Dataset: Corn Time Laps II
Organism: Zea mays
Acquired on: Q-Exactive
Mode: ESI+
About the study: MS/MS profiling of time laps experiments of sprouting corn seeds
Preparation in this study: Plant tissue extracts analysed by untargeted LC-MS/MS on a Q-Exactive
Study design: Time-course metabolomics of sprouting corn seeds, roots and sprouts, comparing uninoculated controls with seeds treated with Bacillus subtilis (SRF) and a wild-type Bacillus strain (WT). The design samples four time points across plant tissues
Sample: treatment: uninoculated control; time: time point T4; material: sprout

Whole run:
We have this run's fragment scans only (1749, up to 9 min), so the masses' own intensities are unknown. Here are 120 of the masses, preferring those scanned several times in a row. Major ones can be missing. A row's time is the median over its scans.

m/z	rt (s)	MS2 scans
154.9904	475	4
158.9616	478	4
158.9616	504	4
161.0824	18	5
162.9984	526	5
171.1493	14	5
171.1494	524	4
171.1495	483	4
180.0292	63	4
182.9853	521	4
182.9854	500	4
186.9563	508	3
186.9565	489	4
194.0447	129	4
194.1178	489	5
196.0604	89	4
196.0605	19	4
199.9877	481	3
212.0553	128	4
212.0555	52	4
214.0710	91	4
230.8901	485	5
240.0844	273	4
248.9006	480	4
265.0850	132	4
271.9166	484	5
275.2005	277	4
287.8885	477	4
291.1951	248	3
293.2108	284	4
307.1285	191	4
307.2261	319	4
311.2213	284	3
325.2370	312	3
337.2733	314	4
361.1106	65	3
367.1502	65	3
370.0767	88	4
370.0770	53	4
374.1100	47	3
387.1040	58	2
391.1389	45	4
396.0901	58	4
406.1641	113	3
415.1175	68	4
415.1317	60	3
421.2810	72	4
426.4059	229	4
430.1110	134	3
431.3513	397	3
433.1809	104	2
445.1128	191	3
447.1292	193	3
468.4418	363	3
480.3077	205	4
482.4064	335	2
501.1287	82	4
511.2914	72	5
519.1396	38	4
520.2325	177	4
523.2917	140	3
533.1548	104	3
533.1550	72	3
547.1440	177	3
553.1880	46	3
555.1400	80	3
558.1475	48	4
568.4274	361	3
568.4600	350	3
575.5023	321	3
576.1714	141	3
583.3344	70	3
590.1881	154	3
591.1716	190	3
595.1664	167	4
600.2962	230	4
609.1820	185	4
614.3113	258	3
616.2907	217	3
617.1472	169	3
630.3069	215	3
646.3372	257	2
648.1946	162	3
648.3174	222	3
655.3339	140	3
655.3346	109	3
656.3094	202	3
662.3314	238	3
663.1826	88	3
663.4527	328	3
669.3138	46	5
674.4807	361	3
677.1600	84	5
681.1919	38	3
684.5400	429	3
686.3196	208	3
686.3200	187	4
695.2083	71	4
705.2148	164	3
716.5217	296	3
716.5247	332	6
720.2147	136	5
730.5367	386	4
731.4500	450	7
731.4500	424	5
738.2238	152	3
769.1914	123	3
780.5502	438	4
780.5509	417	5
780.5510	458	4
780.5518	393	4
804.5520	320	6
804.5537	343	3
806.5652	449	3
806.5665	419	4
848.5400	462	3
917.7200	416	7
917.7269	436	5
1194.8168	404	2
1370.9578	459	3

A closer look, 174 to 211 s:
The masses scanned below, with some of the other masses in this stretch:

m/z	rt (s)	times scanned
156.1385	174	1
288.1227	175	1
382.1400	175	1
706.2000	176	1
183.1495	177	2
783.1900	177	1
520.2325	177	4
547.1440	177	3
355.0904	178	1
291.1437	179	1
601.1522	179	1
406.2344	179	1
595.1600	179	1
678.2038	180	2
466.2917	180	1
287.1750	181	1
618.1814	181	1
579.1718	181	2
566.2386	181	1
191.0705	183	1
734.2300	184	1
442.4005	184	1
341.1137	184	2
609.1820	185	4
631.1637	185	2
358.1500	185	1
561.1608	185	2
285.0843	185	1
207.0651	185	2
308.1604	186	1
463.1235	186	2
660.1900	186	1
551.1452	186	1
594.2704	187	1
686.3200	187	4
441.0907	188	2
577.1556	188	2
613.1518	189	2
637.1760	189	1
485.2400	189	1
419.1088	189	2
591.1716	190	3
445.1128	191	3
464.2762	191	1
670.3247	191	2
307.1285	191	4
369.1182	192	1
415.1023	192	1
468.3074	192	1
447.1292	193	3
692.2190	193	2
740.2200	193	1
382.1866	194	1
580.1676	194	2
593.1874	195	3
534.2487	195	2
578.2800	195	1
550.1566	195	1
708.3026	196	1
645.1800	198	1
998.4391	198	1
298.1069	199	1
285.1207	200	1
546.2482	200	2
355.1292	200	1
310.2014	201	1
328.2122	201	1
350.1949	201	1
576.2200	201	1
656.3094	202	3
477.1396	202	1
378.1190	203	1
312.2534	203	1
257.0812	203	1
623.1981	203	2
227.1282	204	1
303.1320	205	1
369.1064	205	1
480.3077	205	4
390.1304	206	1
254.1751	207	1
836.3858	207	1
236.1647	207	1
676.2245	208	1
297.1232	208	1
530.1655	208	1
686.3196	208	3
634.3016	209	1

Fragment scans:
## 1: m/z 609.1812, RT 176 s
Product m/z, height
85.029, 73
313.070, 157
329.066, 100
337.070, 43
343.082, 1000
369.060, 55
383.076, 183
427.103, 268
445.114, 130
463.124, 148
[M+H]+ of C28H32O15; a weak lead is COc1cc(-c2cc(=O)c3c(O)c(C4OC(CO)C(O)C(O)C4OC4OC(C)C(O)C(O)C4O)c(O)cc3o2)ccc1O or something close to it. Estimated probability 0.51. Likely class: Flavonoids.
Annotated peaks:
- 463.124 C22H23O11+ (C6H10O4 lost)
- 445.114 C22H21O10+ (C6H12O5 lost)
- 427.103 C22H19O9+ (C6H14O6 lost)
- 383.076 C20H15O8+
- 369.060 C19H13O8+
- 343.082 C18H15O7+
- 337.070 C19H13O6+
- 329.066 C17H13O7+
- 313.070 C17H13O6+
- 85.029 C4H5O2+

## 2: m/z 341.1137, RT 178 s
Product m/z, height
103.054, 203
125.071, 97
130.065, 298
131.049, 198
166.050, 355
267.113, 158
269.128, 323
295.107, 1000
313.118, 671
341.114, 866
Ion formula probably C18H17N2O5+. Estimated probability 0.56.
Annotated peaks:
- 341.114 C18H17N2O5+ precursor
- 313.118 C17H17N2O4+ (CO lost)
- 295.107 C17H15N2O3+ (CH2O2 lost)
- 269.128 C16H17N2O2+ (C2O3 lost)
- 267.113 C16H15N2O2+ (C2H2O3 lost)
- 166.050 C8H8NO3+ (C10H9NO2 lost)
- 131.049 C9H7O+
- 130.065 C9H8N+
- 125.071 C6H9N2O+
- 103.054 C8H7+

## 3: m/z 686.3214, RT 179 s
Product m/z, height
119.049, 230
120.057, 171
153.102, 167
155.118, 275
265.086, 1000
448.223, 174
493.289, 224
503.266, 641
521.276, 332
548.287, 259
Small ions: 155.118 C8H15N2O+, 153.102 C8H13N2O+. No formula scored well. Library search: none.

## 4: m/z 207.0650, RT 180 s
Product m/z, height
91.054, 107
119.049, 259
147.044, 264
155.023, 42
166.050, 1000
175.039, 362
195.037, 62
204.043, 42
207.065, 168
The ion is C11H11O4+. May be an in-source fragment.

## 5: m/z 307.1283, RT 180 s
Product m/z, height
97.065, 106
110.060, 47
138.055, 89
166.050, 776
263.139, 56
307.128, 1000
Candidate ion formulas, none certain: C15H19N2O5+, score 0.61. If right, neutral C15H18N2O5, [M+H]+. Under C15H19N2O5+: peaks explained: 263.139 C14H19N2O3+, 166.050 C8H8NO3+, 138.055 C7H8NO2+, 110.060 C6H8NO+, 97.065 C6H9O+. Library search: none.

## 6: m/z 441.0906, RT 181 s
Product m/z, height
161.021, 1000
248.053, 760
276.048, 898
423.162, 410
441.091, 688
Candidate ion formulas, none certain: C14H22N2O12P+, score 0.21; C19H18N2NaO9+, score 0.11. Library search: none.

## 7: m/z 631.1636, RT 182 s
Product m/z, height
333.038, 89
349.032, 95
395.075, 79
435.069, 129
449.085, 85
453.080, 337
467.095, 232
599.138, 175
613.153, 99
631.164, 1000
Comes out with scan 1, and together they fit one molecule, C28H32O15, as [M+H]+ there and [M+Na]+ here. So this ion is probably C28H32NaO15+.
Annotated peaks:
- 631.164 C28H32NaO15+ precursor
- 613.153 C28H30NaO14+ (H2O lost)
- 599.138 C27H28NaO14+ (CH4O lost)
- 467.095 C22H20NaO10+ (C6H12O5 lost)
- 453.080 C21H18NaO10+ (C7H14O5 lost)
- 449.085 C22H18NaO9+ (C6H14O6 lost)
- 435.069 C21H16NaO9+ (C7H16O6 lost)
- 349.032 C17H10NaO7+
- 333.038 C17H10NaO6+

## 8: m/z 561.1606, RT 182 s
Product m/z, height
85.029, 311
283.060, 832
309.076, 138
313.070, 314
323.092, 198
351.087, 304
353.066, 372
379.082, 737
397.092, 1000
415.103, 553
[M+H]+ of C27H28O13; probably cassiaoccidentalin A, CC1OC(c2c(O)cc3oc(-c4ccc(O)cc4)cc(=O)c3c2O)C(OC2OC(C)C(O)C(O)C2O)C(=O)C1O or a near isomer. Estimated probability 0.85. Likely class: Flavonoids.
Annotated peaks:
- 415.103 C21H19O9+ (C6H10O4 lost)
- 397.092 C21H17O8+ (C6H12O5 lost)
- 379.082 C21H15O7+ (C6H14O6 lost)
- 353.066 C19H13O7+
- 351.087 C20H15O6+
- 323.092 C19H15O5+
- 313.070 C17H13O6+
- 309.076 C18H13O5+
- 283.060 C16H11O5+
- 85.029 C4H5O2+

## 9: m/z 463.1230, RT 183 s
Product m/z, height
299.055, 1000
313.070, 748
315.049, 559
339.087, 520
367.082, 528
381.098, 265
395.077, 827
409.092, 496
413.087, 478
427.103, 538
The ion is C22H23O11+. Estimated probability 0.99.
Annotated peaks:
- 427.103 C22H19O9+ (2 H2O lost)
- 413.087 C21H17O9+
- 409.092 C22H17O8+ (3 H2O lost)
- 395.077 C21H15O8+
- 381.098 C21H17O7+
- 367.082 C20H15O7+
- 339.087 C19H15O6+ (C3H8O5 lost)
- 315.049 C16H11O7+ (C6H12O4 lost)
- 313.070 C17H13O6+ (C5H10O5 lost)
- 299.055 C16H11O6+ (C6H12O5 lost)

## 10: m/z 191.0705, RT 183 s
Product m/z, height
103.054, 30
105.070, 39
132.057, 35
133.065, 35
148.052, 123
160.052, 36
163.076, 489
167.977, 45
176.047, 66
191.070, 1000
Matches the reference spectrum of 3,4-Dimethoxycinnamic acid. Formula C11H12O4, ion [M+H-H2O]+, structure COc1ccc(C=CC(=O)O)cc1OC.
Annotated peaks:
- 191.070 C11H11O3+ precursor
- 176.047 C10H8O3+•
- 163.076 C10H11O2+ (CO lost)
- 148.052 C9H8O2+•
- 133.065 C9H9O+ (C2H2O2 lost)
- 105.070 C8H9+ (C3H2O3 lost)
- 103.054 C8H7+ (C3H4O3 lost)

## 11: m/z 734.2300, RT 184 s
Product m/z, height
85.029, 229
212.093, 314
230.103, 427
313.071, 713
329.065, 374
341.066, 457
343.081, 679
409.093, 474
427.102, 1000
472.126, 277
Ion formula probably C34H40NO17+. Estimated probability 0.57.
Annotated peaks:
- 472.126 C23H22NO10+
- 427.102 C22H19O9+
- 409.093 C22H17O8+
- 343.081 C18H15O7+
- 341.066 C18H13O7+
- 329.065 C17H13O7+
- 313.071 C17H13O6+
- 230.103 C10H16NO5+
- 212.093 C10H14NO4+
- 85.029 C4H5O2+

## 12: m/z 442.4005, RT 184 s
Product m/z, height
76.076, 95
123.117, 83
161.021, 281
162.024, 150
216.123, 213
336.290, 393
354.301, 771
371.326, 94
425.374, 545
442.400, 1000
Ion C25H52N3O3+, likely [M+H]+ of C25H51N3O3; structure open. Estimated probability 0.91.
Annotated peaks:
- 442.400 C25H52N3O3+ precursor
- 425.374 C25H49N2O3+ (NH3 lost)
- 371.326 C21H43N2O3+ (C4H9N lost)
- 354.301 C21H40NO3+ (C4H12N2 lost)
- 123.117 C9H15+
- 76.076 C3H10NO+

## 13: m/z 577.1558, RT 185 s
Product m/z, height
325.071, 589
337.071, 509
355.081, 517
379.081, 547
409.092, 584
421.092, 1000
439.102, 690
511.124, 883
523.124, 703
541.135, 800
Ion C27H29O14+, likely [M+H]+ of C27H28O14; structure open. Estimated probability 0.85. Likely class: Flavonoids.
Annotated peaks:
- 541.135 C27H25O12+ (2 H2O lost)
- 523.124 C27H23O11+ (3 H2O lost)
- 511.124 C26H23O11+
- 439.102 C23H19O9+ (C4H10O5 lost)
- 409.092 C22H17O8+ (C5H12O6 lost)
- 379.081 C21H15O7+ (C6H14O7 lost)
- 355.081 C19H15O7+
- 337.071 C19H13O6+
- 325.071 C18H13O6+

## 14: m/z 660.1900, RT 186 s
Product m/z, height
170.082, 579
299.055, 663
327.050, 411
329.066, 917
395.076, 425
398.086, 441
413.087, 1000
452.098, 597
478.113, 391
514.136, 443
Ion formula probably C31H34NO15+. This ion alone may not settle the call. Estimated probability 0.61.
Annotated peaks:
- 514.136 C25H24NO11+ (C6H10O4 lost)
- 478.113 C25H20NO9+ (C6H14O6 lost)
- 452.098 C23H18NO9+
- 413.087 C21H17O9+
- 398.086 C20H16NO8+
- 395.076 C21H15O8+
- 329.066 C17H13O7+
- 327.050 C17H11O7+
- 299.055 C16H11O6+
- 170.082 C8H12NO3+

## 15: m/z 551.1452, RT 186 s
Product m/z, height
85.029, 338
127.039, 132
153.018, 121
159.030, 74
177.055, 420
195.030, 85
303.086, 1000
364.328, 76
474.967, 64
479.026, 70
Small ions: 127.039 C6H7O3+, 85.029 C4H5O2+. Candidate ion formulas, none certain: C31H23N2O8+, score 0.25. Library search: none.

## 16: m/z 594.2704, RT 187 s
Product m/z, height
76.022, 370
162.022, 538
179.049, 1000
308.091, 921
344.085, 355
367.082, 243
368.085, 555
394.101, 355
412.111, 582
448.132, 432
Ion C25H44N3O11S+, likely [M+H]+ of C25H43N3O11S; structure open. Estimated probability 0.91.
Annotated peaks:
- 367.082 C12H19N2O9S+
- 344.085 C13H16N2O9+•
- 162.022 C5H8NO3S+
- 76.022 C2H6NS+

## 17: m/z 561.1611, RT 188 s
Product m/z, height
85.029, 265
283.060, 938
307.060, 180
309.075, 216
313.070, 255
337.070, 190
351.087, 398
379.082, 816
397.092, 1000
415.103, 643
[M+H]+ of C27H28O13: cassiaoccidentalin A, CC1OC(c2c(O)cc3oc(-c4ccc(O)cc4)cc(=O)c3c2O)C(OC2OC(C)C(O)C(O)C2O)C(=O)C1O, or an isomer much like it. Estimated probability 0.91. Likely class: Flavonoids.
Candidates for C27H28O13 [M+H]+, with the chance of each:
- cassiaoccidentalin A, CC1OC(c2c(O)cc3oc(-c4ccc(O)cc4)cc(=O)c3c2O)C(OC2OC(C)C(O)C(O)C2O)C(=O)C1O 0.17
- CC1OC(c2c(O)cc(O)c3c(=O)cc(-c4ccc(O)cc4)oc23)C(OC2OC(C)C(O)C(O)C2O)C(=O)C1O 0.04
- none of these 0.79
Annotated peaks:
- 415.103 C21H19O9+ (C6H10O4 lost)
- 397.092 C21H17O8+ (C6H12O5 lost)
- 379.082 C21H15O7+ (C6H14O6 lost)
- 351.087 C20H15O6+
- 337.070 C19H13O6+
- 313.070 C17H13O6+
- 309.075 C18H13O5+
- 307.060 C18H11O5+
- 283.060 C16H11O5+
- 85.029 C4H5O2+

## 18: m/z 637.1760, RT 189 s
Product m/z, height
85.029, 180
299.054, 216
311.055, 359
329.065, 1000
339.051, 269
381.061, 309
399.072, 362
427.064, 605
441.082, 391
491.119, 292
Ion C29H33O16+, likely [M+H]+ of C29H32O16; structure open. Estimated probability 0.95.
Annotated peaks:
- 491.119 C23H23O12+ (C6H10O4 lost)
- 441.082 C22H17O10+ (C7H16O6 lost)
- 427.064 C21H15O10+
- 399.072 C20H15O9+
- 381.061 C20H13O8+
- 339.051 C18H11O7+
- 329.065 C17H13O7+
- 311.055 C17H11O6+
- 299.054 C16H11O6+
- 85.029 C4H5O2+

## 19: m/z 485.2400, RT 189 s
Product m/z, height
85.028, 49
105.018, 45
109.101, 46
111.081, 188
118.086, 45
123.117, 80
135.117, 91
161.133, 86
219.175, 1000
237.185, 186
The ion is C24H37O10+. Estimated probability 0.95.
Annotated peaks:
- 237.185 C15H25O2+
- 219.175 C15H23O+
- 161.133 C12H17+
- 135.117 C10H15+
- 123.117 C9H15+
- 111.081 C7H11O+
- 109.101 C8H13+
- 105.018 C3H5O4+
- 85.028 C4H5O2+

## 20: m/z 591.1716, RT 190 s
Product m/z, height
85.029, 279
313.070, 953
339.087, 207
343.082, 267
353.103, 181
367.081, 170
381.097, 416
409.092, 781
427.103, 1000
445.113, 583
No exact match. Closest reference: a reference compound, CC1OC(c2c(O)cc3oc(-c4ccc(O)cc4)cc(=O)c3c2O)C(OC2OC(C)C(O)C(O)C2O)C(O)C1=O ([M+H]+ 561.1603), shifted by +30.0106 (+CH2O). (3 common, 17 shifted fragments) Formula C28H30O14, [M+H]+. The formula is firmer than the structure.
Annotated peaks:
- 445.113 C22H21O10+ (C6H10O4 lost)
- 427.103 C22H19O9+ (C6H12O5 lost)
- 409.092 C22H17O8+ (C6H14O6 lost)
- 381.097 C21H17O7+
- 353.103 C20H17O6+
- 343.082 C18H15O7+
- 339.087 C19H15O6+
- 313.070 C17H13O6+
- 85.029 C4H5O2+

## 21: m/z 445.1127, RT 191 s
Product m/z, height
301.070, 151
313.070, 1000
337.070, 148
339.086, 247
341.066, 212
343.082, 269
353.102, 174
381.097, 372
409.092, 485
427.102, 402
The ion is C22H21O10+. Estimated probability 1.00. Likely class: Flavonoids.
Annotated peaks:
- 427.102 C22H19O9+ (H2O lost)
- 409.092 C22H17O8+ (2 H2O lost)
- 381.097 C21H17O7+ (CH2O2 + H2O lost)
- 353.102 C20H17O6+ (C2H4O4 lost)
- 343.082 C18H15O7+ (C4H6O3 lost)
- 341.066 C18H13O7+ (C4H8O3 lost)
- 339.086 C19H15O6+ (C3H6O4 lost)
- 337.070 C19H13O6+ (C3H8O4 lost)
- 313.070 C17H13O6+ (C5H8O4 lost)
- 301.070 C16H13O6+ (C6H8O4 lost)

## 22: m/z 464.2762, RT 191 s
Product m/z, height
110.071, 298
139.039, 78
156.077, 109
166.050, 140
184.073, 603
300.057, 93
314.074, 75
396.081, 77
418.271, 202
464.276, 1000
[M+H]+ of LPC 14:2, C22H42NO7P (rule-based lipid annotation).
Annotated peaks:
- 464.276 C22H43NO7P+ precursor
- 418.271 C21H41NO5P+ (CH2O2 lost)
- 184.073 C5H15NO4P+
- 166.050 C8H8NO3+
- 139.039 C7H7O3+

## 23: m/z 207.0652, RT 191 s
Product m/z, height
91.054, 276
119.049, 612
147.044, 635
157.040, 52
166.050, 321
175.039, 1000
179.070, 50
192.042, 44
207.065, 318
The ion is C11H11O4+. Estimated probability 1.00. Likely class: Cinnamic acids and derivatives. May be an in-source fragment.
Annotated peaks:
- 207.065 C11H11O4+ precursor
- 179.070 C10H11O3+ (CO lost)
- 175.039 C10H7O3+ (CH4O lost)
- 147.044 C9H7O2+ (C2H4O2 lost)
- 119.049 C8H7O+ (C3H4O3 lost)
- 91.054 C7H7+ (C4H4O4 lost)

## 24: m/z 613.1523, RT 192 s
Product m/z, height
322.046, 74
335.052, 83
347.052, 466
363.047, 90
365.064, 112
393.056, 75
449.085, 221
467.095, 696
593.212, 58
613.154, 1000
Elutes with scan 20, and together they fit one molecule, C28H30O14, as [M+H]+ there and [M+Na]+ here. [M+Na]+ of C28H30O14; a weak lead is 3'-O-Methylmaysin, COc1cc(-c2cc(=O)c3c(O)c(C4OC(C)C(=O)C(O)C4OC4OC(C)C(O)C(O)C4O)c(O)cc3o2)ccc1O or something close to it. Estimated probability 0.52. Likely class: Flavonoids.
Annotated peaks:
- 613.154 C28H30NaO14+ precursor
- 467.095 C22H20NaO10+ (C6H10O4 lost)
- 449.085 C22H18NaO9+ (C6H12O5 lost)
- 393.056 C19H14NaO8+
- 365.064 C18H14NaO7+
- 363.047 C18H12NaO7+
- 347.052 C18H12NaO6+
- 335.052 C17H12NaO6+
- 322.046 C16H11NaO6+•

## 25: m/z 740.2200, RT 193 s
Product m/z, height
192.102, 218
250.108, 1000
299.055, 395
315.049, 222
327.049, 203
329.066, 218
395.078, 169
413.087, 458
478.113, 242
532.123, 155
Ion C36H38NO16+, likely [M+H]+ of C36H37NO16; structure open. Estimated probability 0.76.
Annotated peaks:
- 532.123 C28H22NO10+
- 478.113 C25H20NO9+
- 413.087 C21H17O9+
- 395.078 C21H15O8+
- 329.066 C17H13O7+
- 327.049 C17H11O7+
- 315.049 C16H11O7+
- 299.055 C16H11O6+
- 250.108 C13H16NO4+
- 192.102 C11H14NO2+

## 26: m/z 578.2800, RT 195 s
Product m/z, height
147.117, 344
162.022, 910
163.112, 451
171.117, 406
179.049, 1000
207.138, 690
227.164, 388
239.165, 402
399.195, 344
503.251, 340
Ion formula probably C26H44NO13+. Estimated probability 0.59.
Annotated peaks:
- 503.251 C24H39O11+ (C2H5NO2 lost)
- 239.165 C14H23O3+
- 227.164 C13H23O3+
- 207.138 C13H19O2+
- 179.049 C13H7O+
- 171.117 C13H15+
- 163.112 C11H15O+
- 147.117 C11H15+

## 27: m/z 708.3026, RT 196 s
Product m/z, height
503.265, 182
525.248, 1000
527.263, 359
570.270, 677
Candidate ion formulas, none certain: C38H46NO12+, score 0.39; C39H50NO7S2+, score 0.35. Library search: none.

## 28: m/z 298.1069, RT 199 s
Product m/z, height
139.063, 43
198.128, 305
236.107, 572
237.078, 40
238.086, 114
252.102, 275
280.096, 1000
Ion formula probably C17H16NO4+. Estimated probability 0.57.
Annotated peaks:
- 280.096 C17H14NO3+ (H2O lost)
- 252.102 C16H14NO2+ (CH2O2 lost)
- 238.086 C15H12NO2+ (C2H4O2 lost)
- 236.107 C16H14NO+ (CH2O3 lost)
- 198.128 C14H16N+ (C3O4 lost)

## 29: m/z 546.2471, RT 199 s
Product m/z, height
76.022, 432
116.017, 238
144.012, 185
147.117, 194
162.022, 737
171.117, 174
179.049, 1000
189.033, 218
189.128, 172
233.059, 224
Ion C24H40N3O9S+, likely [M+H]+ of C24H39N3O9S; structure open. Estimated probability 0.94. Likely class: Carboxylic acids and derivatives.
Annotated peaks:
- 189.128 C13H17O+
- 189.033 C6H9N2O3S+
- 171.117 C13H15+
- 162.022 C5H8NO3S+
- 147.117 C11H15+
- 144.012 C5H6NO2S+
- 116.017 C4H6NOS+
- 76.022 C2H6NS+

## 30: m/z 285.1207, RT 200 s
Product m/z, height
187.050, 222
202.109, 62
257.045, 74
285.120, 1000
Ion C14H18N2NaO3+, likely [M+Na]+ of C14H18N2O3; structure open. This ion alone may not settle the call. Estimated probability 0.82.
Annotated peaks:
- 285.120 C14H18N2NaO3+ precursor
- 187.050 C10H7N2O2+

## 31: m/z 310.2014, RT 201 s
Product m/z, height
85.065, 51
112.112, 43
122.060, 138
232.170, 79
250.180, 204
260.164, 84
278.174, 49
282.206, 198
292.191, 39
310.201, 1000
Ion formula probably C17H28NO4+. Estimated probability 0.78.
Annotated peaks:
- 310.201 C17H28NO4+ precursor
- 292.191 C17H26NO3+ (H2O lost)
- 282.206 C16H28NO3+ (CO lost)
- 278.174 C16H24NO3+ (CH4O lost)
- 260.164 C16H22NO2+
- 250.180 C15H24NO2+ (C2H4O2 lost)
- 232.170 C15H22NO+ (C2H6O3 lost)
- 122.060 C7H8NO+ (C10H20O3 lost)
- 112.112 C7H14N+ (C10H14O4 lost)
- 85.065 C5H9O+

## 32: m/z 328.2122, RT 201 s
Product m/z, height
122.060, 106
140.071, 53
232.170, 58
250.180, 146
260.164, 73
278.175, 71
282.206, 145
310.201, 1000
The ion is C17H30NO5+. Estimated probability 0.99.
Annotated peaks:
- 310.201 C17H28NO4+ (H2O lost)
- 282.206 C16H28NO3+ (CH2O2 lost)
- 278.175 C16H24NO3+
- 260.164 C16H22NO2+
- 250.180 C15H24NO2+ (C2H6O3 lost)
- 232.170 C15H22NO+
- 140.071 C7H10NO2+ (C10H20O3 lost)
- 122.060 C7H8NO+

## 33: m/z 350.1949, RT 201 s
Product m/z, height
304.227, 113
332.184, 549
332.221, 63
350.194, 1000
Ion C17H29NNaO5+, likely [M+Na]+ of C17H29NO5; structure open. This ion alone may not settle the call. Estimated probability 0.85.
Annotated peaks:
- 350.194 C17H29NNaO5+ precursor
- 332.184 C17H27NNaO4+ (H2O lost)

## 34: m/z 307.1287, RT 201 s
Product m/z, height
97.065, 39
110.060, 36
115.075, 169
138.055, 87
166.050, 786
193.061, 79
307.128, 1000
Ion formula probably C15H19N2O5+. This ion alone may not settle the call. Estimated probability 0.73.
Annotated peaks:
- 307.128 C15H19N2O5+ precursor
- 193.061 C9H9N2O3+ (C6H10O2 lost)
- 166.050 C8H8NO3+ (C7H11NO2 lost)
- 138.055 C7H8NO2+ (C8H11NO3 lost)
- 115.075 C6H11O2+ (C9H8N2O3 lost)
- 110.060 C6H8NO+ (C9H11NO4 lost)
- 97.065 C6H9O+

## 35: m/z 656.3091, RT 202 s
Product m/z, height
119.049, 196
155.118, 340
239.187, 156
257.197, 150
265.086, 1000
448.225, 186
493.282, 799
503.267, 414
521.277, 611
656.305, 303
No formula scored well. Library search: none.

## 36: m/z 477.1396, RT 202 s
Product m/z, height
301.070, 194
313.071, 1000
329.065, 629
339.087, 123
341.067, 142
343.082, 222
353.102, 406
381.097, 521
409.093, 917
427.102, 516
Ion C23H25O11+, likely [M+H]+ of C23H24O11; structure open. Estimated probability 1.00. Likely class: Flavonoids.
Annotated peaks:
- 427.102 C22H19O9+
- 409.093 C22H17O8+
- 381.097 C21H17O7+
- 353.102 C20H17O6+ (C3H8O5 lost)
- 343.082 C18H15O7+ (C5H10O4 lost)
- 341.067 C18H13O7+ (C5H12O4 lost)
- 339.087 C19H15O6+ (C4H10O5 lost)
- 329.065 C17H13O7+ (C6H12O4 lost)
- 313.071 C17H13O6+ (C6H12O5 lost)
- 301.070 C16H13O6+ (C7H12O5 lost)

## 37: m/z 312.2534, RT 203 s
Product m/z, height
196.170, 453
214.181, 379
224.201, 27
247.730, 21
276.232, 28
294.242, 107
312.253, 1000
Ion C18H34NO3+, likely [M+H]+ of C18H33NO3; structure open. Estimated probability 0.70.
Annotated peaks:
- 312.253 C18H34NO3+ precursor
- 294.242 C18H32NO2+ (H2O lost)
- 276.232 C18H30NO+ (2 H2O lost)
- 224.201 C14H26NO+ (C4H8O2 lost)
- 214.181 C12H24NO2+ (C6H10O lost)
- 196.170 C12H22NO+ (C6H12O2 lost)

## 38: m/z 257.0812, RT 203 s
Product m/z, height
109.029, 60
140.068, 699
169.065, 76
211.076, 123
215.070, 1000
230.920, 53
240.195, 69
Ion C15H13O4+, likely [M+H]+ of C15H12O4; structure open. Estimated probability 0.75.
Candidates for C15H12O4 [M+H]+, with the chance of each:
- Emodin anthrone, Cc1cc(O)c2c(c1)Cc1cc(O)cc(O)c1C2=O 0.08
- 4-[(Z)-2-hydroxy-4-oxopent-2-en-3-yl]naphthalene-1,2-dione, CC(=O)C(C1=CC(=O)C(=O)c2ccccc21)=C(C)O 0.08
- none of these 0.84
Annotated peaks:
- 215.070 C13H11O3+ (C2H2O lost)
- 211.076 C14H11O2+ (CH2O2 lost)
- 169.065 C12H9O+ (C3H4O3 lost)
- 109.029 C6H5O2+ (C9H8O2 lost)

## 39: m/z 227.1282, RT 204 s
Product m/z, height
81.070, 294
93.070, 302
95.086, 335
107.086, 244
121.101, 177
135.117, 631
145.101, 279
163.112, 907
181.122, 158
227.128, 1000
Ion C12H19O4+, likely [M+H]+ of C12H18O4; structure open. Estimated probability 0.90.
Annotated peaks:
- 227.128 C12H19O4+ precursor
- 181.122 C11H17O2+ (CH2O2 lost)
- 163.112 C11H15O+ (CH2O2 + H2O lost)
- 145.101 C11H13+
- 135.117 C10H15+ (C2H4O4 lost)
- 121.101 C9H13+ (C3H6O4 lost)
- 107.086 C8H11+ (C4H8O4 lost)
- 95.086 C7H11+ (C5H8O4 lost)
- 93.070 C7H9+ (C5H10O4 lost)
- 81.070 C6H9+ (C6H10O4 lost)

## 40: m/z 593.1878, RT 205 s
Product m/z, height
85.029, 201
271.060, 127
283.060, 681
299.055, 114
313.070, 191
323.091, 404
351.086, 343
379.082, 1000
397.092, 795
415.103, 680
Ion C28H33O14+, likely [M+H]+ of C28H32O14; structure open. Estimated probability 0.95.
Annotated peaks:
- 415.103 C21H19O9+ (C7H14O5 lost)
- 397.092 C21H17O8+ (C7H16O6 lost)
- 351.086 C20H15O6+
- 323.091 C19H15O5+
- 313.070 C17H13O6+
- 299.055 C16H11O6+
- 283.060 C16H11O5+
- 271.060 C15H11O5+
- 85.029 C4H5O2+

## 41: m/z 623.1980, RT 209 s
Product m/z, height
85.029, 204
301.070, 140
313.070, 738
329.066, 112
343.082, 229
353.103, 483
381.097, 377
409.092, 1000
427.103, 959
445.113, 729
Ion C29H35O15+, likely [M+H]+ of C29H34O15; structure open. Estimated probability 0.94. Likely class: Flavonoids.
Annotated peaks:
- 445.113 C22H21O10+ (C7H14O5 lost)
- 427.103 C22H19O9+ (C7H16O6 lost)
- 381.097 C21H17O7+
- 353.103 C20H17O6+
- 343.082 C18H15O7+
- 329.066 C17H13O7+
- 313.070 C17H13O6+
- 301.070 C16H13O6+
- 85.029 C4H5O2+

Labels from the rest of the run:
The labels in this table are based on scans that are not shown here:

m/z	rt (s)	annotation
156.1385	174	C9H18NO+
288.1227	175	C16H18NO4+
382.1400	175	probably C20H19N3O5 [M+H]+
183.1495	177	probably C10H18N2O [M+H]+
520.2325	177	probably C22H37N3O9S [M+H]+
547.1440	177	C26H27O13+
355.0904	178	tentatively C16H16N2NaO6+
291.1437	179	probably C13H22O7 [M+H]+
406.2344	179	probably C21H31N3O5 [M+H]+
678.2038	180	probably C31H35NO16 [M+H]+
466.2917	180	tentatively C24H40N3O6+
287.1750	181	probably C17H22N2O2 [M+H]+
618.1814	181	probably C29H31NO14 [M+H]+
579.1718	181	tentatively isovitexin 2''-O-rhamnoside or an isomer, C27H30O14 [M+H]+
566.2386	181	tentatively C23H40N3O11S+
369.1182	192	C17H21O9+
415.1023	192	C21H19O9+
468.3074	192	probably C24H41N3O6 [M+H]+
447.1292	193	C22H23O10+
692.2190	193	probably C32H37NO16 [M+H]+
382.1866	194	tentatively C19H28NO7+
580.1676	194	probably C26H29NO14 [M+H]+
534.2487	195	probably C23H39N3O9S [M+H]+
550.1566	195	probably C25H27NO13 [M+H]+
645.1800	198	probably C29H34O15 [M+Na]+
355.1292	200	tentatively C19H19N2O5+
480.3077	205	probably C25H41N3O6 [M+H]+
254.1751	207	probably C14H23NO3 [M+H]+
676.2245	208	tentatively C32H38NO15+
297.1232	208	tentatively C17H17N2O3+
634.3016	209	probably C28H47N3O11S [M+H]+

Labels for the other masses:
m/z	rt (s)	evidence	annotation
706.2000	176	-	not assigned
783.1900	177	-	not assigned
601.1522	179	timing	probably [M+Na]+ of the molecule that gives 579.1718 (tentatively isovitexin 2''-O-rhamnoside or an isomer)
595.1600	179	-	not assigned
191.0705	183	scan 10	putatively 3,4-Dimethoxycinnamic acid, C11H12O4 [M+H-H2O]+
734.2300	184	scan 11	tentatively C34H40NO17+
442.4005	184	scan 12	probably C25H51N3O3 [M+H]+
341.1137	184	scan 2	tentatively C18H17N2O5+
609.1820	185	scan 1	tentatively COc1cc(-c2cc(=O)c3c(O)c(C4OC(CO)C(O)C(O)C4OC4OC(C)C(O)C(O)C4O)c(O)cc3o2)ccc1O or an isomer, C28H32O15 [M+H]+
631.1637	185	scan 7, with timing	probably [M+Na]+ of the molecule that gives 609.1820 (C28H32O15)
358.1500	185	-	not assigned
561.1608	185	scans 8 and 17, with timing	likely cassiaoccidentalin A or an isomer, C27H28O13 [M+H]+, though it may just be [M+H-H2O]+ of the molecule that gives 579.1718 (tentatively isovitexin 2''-O-rhamnoside or an isomer)
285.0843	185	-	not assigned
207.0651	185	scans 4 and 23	probably C11H11O4+
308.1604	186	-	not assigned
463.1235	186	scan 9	C22H23O11+
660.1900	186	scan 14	tentatively C31H34NO15+
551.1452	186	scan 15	not assigned
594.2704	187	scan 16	probably C25H43N3O11S [M+H]+
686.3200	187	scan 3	not assigned
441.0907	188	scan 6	not assigned
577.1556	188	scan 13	probably C27H28O14 [M+H]+
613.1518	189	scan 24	tentatively 3'-O-Methylmaysin or an isomer, C28H30O14 [M+Na]+
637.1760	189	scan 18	probably C29H32O16 [M+H]+
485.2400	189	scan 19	C24H37O10+
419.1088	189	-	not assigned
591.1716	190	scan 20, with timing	probably [M+H]+ of the molecule that gives 613.1518 (tentatively 3'-O-Methylmaysin or an isomer)
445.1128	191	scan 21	C22H21O10+
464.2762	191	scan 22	LPC 14:2, C22H42NO7P [M+H]+
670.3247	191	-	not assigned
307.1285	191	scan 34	tentatively C15H19N2O5+
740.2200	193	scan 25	probably C36H37NO16 [M+H]+
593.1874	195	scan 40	probably C28H32O14 [M+H]+
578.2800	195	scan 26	tentatively C26H44NO13+
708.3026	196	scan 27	not assigned
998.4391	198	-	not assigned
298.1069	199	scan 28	tentatively C17H16NO4+
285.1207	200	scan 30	probably C14H18N2O3 [M+Na]+
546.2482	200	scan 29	probably C24H39N3O9S [M+H]+
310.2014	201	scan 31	tentatively C17H28NO4+
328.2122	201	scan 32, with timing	probably [M+H]+ of the molecule that gives 350.1949 (C17H29NO5)
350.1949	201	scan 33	probably C17H29NO5 [M+Na]+
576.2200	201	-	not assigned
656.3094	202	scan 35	not assigned
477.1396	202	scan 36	probably C23H24O11 [M+H]+
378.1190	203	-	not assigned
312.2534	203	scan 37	probably C18H33NO3 [M+H]+
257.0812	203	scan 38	probably C15H12O4 [M+H]+
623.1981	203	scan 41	probably C29H34O15 [M+H]+
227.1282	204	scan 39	probably C12H18O4 [M+H]+
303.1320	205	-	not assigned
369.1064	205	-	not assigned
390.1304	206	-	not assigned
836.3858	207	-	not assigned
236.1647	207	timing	probably [M+H-H2O]+ of the molecule that gives 254.1751 (C14H23NO3)
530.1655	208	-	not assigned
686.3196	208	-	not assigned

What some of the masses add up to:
- At 181 s, 2 masses probably come from one molecule, tentatively isovitexin 2''-O-rhamnoside or an isomer (C27H30O14): 579.1718 [M+H]+ and 601.1522 [M+Na]+.
- At 185 s, 2 masses probably come from one molecule, tentatively COc1cc(-c2cc(=O)c3c(O)c(C4OC(CO)C(O)C(O)C4OC4OC(C)C(O)C(O)C4O)c(O)cc3o2)ccc1O or an isomer (C28H32O15): 609.1820 [M+H]+ and 631.1637 [M+Na]+.
- At 189 s, 2 masses probably come from one molecule, tentatively 3'-O-Methylmaysin or an isomer (C28H30O14): 613.1518 [M+Na]+ and 591.1716 [M+H]+.
- At 201 s, 2 masses probably come from one molecule, C17H29NO5: 350.1949 [M+Na]+ and 328.2122 [M+H]+.
- At 207 s, 2 masses probably come from one molecule, C14H23NO3: 254.1751 [M+H]+ and 236.1647 [M+H-H2O]+.